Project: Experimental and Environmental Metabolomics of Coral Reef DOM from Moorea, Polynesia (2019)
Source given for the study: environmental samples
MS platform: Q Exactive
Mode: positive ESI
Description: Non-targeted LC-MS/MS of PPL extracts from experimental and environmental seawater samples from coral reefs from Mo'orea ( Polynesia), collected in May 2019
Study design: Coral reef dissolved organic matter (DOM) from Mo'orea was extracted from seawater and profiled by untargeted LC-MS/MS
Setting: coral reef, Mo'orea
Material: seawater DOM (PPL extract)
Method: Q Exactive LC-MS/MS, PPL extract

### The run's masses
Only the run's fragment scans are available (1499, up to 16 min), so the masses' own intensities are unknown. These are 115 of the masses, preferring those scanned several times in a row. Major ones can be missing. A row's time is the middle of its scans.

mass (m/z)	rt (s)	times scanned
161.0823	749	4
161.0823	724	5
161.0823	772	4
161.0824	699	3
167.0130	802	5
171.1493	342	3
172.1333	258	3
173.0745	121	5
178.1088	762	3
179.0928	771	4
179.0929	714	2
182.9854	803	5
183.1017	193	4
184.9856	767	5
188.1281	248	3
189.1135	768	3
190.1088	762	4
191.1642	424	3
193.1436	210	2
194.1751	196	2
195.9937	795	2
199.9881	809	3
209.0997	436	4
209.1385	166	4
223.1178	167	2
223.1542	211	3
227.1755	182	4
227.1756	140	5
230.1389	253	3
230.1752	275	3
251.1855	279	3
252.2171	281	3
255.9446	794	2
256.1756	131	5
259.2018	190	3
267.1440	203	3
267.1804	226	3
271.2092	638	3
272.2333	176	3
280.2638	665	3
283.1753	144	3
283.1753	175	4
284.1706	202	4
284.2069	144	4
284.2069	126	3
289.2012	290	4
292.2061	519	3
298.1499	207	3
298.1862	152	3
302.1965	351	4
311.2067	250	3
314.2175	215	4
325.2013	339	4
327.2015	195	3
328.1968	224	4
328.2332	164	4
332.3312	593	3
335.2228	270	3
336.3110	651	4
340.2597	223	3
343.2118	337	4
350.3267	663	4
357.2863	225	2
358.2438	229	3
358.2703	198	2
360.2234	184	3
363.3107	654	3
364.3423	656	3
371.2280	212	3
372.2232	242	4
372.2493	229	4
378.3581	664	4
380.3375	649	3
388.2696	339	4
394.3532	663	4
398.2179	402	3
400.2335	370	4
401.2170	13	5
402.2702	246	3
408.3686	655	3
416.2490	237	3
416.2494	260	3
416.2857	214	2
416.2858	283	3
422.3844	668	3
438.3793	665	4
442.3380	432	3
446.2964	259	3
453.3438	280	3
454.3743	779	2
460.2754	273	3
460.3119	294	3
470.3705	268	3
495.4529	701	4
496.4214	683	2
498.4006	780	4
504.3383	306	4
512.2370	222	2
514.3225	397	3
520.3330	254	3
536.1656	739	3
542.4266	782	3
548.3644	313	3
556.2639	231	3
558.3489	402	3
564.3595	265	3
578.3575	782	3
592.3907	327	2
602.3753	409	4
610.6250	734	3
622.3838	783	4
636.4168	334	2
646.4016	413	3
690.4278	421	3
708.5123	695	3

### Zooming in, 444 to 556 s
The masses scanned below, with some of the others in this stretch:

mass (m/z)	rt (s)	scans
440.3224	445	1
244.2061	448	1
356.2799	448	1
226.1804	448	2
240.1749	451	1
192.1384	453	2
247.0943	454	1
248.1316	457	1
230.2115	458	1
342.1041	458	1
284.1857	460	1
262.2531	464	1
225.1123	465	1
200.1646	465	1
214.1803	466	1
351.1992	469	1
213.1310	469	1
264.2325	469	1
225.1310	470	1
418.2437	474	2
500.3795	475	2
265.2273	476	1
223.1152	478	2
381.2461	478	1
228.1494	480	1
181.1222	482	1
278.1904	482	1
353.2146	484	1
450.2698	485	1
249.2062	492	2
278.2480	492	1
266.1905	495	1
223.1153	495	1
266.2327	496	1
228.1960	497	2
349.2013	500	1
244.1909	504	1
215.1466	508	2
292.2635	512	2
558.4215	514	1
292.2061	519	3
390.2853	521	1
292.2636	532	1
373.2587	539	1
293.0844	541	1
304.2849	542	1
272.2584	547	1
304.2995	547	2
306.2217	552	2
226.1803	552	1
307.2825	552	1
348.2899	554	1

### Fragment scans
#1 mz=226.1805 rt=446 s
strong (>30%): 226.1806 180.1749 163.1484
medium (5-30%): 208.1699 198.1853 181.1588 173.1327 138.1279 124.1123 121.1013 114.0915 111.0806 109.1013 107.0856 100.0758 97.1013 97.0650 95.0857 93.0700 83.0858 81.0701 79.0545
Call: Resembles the [M+H-H2O]+ spectrum of Brassylic acid (O=C(O)CCCCCCCCCCCC(=O)O, m/z 227.1642); the precursor differs by +HN -O. Ion formula C13H24NO2+. Probably O replaced by NH (such as acid to amide); the site is not known. Treat the relationship as a lead only.

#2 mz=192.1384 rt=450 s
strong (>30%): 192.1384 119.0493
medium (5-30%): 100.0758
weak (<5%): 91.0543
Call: DEET, CCN(CC)C(=O)c1cccc(C)c1; C12H17NO, [M+H]+. No standard was run.
Candidates for C12H17NO [M+H]+, with the chance of each: DEET, CCN(CC)C(=O)c1cccc(C)c1 (94%); other (6%)

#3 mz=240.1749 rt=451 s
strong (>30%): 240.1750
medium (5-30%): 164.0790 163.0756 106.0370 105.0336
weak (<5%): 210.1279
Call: Best ion formula, uncertain: C17H22N+. Another ion of the same compound would help confirm this.

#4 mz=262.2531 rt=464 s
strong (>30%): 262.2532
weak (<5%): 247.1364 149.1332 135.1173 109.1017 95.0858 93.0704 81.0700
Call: Assigned product ions: 135.1173 C10H15+, 109.1017 C8H13+, 95.0858 C7H11+, 81.0700 C6H9+. The ion is C18H32N+.

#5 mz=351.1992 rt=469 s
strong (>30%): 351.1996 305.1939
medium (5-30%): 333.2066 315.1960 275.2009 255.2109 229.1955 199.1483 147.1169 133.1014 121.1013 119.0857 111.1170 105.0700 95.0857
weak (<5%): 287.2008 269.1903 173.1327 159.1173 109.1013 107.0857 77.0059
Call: Fragment formulas: 305.1939 C19H29OS+, 229.1955 C17H25+. Best ion formula, uncertain: C20H31O3S+.

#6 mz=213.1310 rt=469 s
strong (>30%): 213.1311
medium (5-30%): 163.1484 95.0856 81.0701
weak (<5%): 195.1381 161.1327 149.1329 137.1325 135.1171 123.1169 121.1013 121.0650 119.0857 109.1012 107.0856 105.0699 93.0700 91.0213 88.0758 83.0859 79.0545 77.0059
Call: Fragments: 163.1484 C12H19+, 121.1013 C9H13+, 107.0856 C8H11+, 95.0856 C7H11+, 81.0701 C6H9+, 77.0059 C2H5OS+. The ion is C12H21OS+.

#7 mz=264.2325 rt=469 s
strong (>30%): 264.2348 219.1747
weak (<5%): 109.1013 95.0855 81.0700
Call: Assigned ions: 219.1747 C15H23O+, 109.1013 C8H13+. The ion is C17H30NO+.

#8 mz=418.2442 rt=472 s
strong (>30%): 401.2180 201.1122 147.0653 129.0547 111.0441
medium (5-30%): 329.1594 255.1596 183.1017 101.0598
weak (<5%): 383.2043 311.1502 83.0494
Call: Assigned ions: 201.1122 C10H17O4+, 129.0547 C6H9O3+. The ion is C20H36NO8+.

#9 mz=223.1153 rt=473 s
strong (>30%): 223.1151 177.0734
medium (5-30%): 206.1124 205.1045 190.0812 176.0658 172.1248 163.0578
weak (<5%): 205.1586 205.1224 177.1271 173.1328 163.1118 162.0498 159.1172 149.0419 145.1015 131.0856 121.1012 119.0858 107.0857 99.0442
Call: Peaks explained: 205.1045 C13H17S+, 177.0734 C11H13S+, 163.0578 C10H11S+. Best ion formula, uncertain: C13H19OS+.

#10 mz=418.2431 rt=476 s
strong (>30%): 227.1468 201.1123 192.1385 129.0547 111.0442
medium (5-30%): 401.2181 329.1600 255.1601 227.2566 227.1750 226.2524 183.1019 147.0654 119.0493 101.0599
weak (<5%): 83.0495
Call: Assigned ions: 201.1123 C10H17O4+, 192.1385 C12H18NO+, 129.0547 C6H9O3+. The ion is C20H36NO8+.

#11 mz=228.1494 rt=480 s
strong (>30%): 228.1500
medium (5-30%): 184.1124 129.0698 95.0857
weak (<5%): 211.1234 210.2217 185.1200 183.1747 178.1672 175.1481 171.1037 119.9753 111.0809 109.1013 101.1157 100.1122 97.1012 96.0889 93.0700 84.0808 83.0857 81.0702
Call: Fragments: 184.1124 C13H14N+, 129.0698 C10H9+, 95.0857 C7H11+. The ion is C14H18N3+.

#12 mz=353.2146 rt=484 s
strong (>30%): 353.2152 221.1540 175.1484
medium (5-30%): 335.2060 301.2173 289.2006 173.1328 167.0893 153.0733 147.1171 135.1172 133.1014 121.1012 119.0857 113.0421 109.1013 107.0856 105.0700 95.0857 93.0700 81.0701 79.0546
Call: Ion C20H33O3S+, likely [M+H]+ of C20H32O3S; structure open.

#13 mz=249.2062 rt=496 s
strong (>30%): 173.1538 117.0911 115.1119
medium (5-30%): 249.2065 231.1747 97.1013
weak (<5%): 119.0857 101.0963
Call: Fragment formulas: 173.1538 C10H21O2+, 117.0911 C6H13O2+, 115.1119 C7H15O+, 101.0963 C6H13O+, 97.1013 C7H13+. Ion C13H29O4+, likely [M+H]+ of C13H28O4; structure open.

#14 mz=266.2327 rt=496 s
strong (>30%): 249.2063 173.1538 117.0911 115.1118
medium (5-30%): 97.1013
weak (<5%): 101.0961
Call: Appears at about the same time as scan 13, and the two masses fit one molecule, C13H28O4, as [M+H]+ there and [M+NH4]+ here. Mass differences fit NH3 to 249.2063. Peaks explained: 249.2063 C13H29O4+, 173.1538 C10H21O2+, 117.0911 C6H13O2+, 115.1118 C7H15O+. Likely Tri(propylene glycol) butyl ether, CCCCOCC(C)OCC(C)OCC(C)O (C13H28O4, [M+NH4]+). Class: Organooxygen compounds.
Candidates for C13H28O4 [M+NH4]+, with the chance of each: Tri(propylene glycol) butyl ether, CCCCOCC(C)OCC(C)OCC(C)O (71%); 3-[3-(3-butoxypropoxy)propoxy]propan-1-ol, CCCCOCCCOCCCOCCCO (8%); other (21%)

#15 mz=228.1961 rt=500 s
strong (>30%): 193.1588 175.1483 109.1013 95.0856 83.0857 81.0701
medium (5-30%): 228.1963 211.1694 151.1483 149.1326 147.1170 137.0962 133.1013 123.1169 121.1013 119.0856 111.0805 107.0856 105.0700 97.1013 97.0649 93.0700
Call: Peaks explained: 175.1483 C13H19+, 109.1013 C8H13+, 95.0856 C7H11+, 81.0701 C6H9+. The ion is C13H26NO2+.

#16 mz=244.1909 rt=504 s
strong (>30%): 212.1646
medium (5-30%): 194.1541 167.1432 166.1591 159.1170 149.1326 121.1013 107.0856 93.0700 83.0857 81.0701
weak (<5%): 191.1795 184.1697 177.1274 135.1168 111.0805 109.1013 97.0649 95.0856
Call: Assigned ions: 212.1646 C12H22NO2+, 166.1591 C11H20N+, 149.1326 C11H17+. Ion C13H26NO3+, likely [M+H]+ of C13H25NO3; structure open.

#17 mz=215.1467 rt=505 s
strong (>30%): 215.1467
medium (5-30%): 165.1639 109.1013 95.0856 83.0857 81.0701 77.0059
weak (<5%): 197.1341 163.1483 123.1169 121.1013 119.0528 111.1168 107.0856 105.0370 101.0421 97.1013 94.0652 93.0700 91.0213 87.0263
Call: Ion C12H23OS+, likely [M+H]+ of C12H22OS; structure open.

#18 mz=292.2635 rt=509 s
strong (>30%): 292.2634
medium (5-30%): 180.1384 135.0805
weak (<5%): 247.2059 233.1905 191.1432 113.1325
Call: Assigned ions: 247.2059 C17H27O+, 233.1905 C16H25O+, 191.1432 C13H19O+, 180.1384 C11H18NO+, 135.0805 C9H11O+, 113.1325 C8H17+. Ion C19H34NO+, likely [M+H]+ of C19H33NO; structure open.

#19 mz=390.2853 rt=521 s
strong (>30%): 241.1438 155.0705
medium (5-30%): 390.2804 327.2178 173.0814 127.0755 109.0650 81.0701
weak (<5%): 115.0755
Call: Fragments: 327.2178 C18H31O5+, 173.0814 C8H13O4+, 155.0705 C8H11O3+, 127.0755 C7H11O2+, 109.0650 C7H9O+, 81.0701 C6H9+. Best ion formula, uncertain: C20H40NO6+.

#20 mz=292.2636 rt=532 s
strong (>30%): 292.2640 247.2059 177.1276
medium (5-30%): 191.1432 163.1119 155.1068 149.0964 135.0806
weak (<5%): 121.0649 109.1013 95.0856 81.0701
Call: Peaks explained: 247.2059 C17H27O+, 177.1276 C12H17O+, 163.1119 C11H15O+. The ion is C19H34NO+.

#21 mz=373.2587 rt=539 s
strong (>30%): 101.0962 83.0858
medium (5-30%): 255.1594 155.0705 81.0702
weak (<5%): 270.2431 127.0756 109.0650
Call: Peaks explained: 155.0705 C8H11O3+, 101.0962 C6H13O+, 83.0858 C6H11+. Ion C20H37O6+, likely [M+H]+ of C20H36O6; structure open.
Candidates for C20H36O6 [M+H]+, with the chance of each: bis(6-hydroxyhexyl) cyclohexane-1,2-dicarboxylate, O=C(OCCCCCCO)C1CCCCC1C(=O)OCCCCCCO (43%); other (57%)

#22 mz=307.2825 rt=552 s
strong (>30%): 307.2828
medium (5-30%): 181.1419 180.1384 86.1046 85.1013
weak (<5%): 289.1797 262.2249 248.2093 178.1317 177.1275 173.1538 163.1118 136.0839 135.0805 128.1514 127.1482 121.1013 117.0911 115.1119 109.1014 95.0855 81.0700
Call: Mass differences fit C2H7N to 262.2249. Best ion formula, uncertain: C20H36NO+. The selected precursor is its M+1 isotope peak.

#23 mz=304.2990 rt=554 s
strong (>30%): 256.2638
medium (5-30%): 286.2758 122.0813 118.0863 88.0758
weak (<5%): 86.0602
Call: Best ion formula, uncertain: C21H38N+. This scan alone may not settle the call.

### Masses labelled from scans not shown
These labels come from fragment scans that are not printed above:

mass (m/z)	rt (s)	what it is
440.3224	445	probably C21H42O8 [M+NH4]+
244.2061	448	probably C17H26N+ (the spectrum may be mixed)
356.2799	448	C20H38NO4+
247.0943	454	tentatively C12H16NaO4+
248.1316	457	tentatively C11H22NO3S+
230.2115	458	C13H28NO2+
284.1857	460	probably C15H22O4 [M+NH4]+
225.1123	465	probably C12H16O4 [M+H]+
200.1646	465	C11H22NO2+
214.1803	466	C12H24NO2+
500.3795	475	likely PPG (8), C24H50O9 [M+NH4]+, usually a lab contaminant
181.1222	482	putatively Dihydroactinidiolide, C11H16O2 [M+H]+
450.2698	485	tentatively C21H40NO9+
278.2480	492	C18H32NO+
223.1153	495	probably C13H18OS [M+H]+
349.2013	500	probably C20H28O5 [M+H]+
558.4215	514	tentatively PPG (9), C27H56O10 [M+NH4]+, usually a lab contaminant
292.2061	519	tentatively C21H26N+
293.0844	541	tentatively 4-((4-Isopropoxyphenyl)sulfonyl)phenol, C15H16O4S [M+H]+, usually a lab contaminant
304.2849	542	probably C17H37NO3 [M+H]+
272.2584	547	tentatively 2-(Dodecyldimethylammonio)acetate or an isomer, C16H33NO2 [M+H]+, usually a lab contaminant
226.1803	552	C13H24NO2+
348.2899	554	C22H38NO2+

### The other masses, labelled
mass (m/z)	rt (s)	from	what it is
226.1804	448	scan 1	C13H24NO2+
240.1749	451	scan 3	tentatively C17H22N+
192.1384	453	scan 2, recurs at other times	DEET, C12H17NO [M+H]+ (perhaps background, or a peak's tail)
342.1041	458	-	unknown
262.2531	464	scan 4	C18H32N+
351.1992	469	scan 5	tentatively C20H31O3S+
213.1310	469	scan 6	C12H21OS+
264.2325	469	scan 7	C17H30NO+
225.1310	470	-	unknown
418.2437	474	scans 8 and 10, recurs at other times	C20H36NO8+ (perhaps background, or a peak's tail)
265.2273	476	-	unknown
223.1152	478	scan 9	tentatively C13H19OS+
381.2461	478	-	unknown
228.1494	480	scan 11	C14H18N3+
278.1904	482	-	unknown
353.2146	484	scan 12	probably C20H32O3S [M+H]+
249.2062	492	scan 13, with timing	probably [M+H]+ of the molecule that gives 266.2327 (likely Tri(propylene glycol) butyl ether), usually a lab contaminant
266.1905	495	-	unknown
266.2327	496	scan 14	likely Tri(propylene glycol) butyl ether, C13H28O4 [M+NH4]+, usually a lab contaminant
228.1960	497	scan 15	C13H26NO2+
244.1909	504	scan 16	probably C13H25NO3 [M+H]+
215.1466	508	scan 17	probably C12H22OS [M+H]+
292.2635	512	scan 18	probably C19H33NO [M+H]+
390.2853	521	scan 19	tentatively C20H40NO6+
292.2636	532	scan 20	C19H34NO+
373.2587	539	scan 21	probably C20H36O6 [M+H]+
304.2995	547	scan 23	tentatively C21H38N+
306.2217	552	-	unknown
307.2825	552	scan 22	perhaps an isotope peak of C20H36NO+

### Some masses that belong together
- At 496 s, 2 masses probably come from one molecule, likely Tri(propylene glycol) butyl ether (C13H28O4), usually a lab contaminant: 266.2327 [M+NH4]+ and 249.2062 [M+H]+.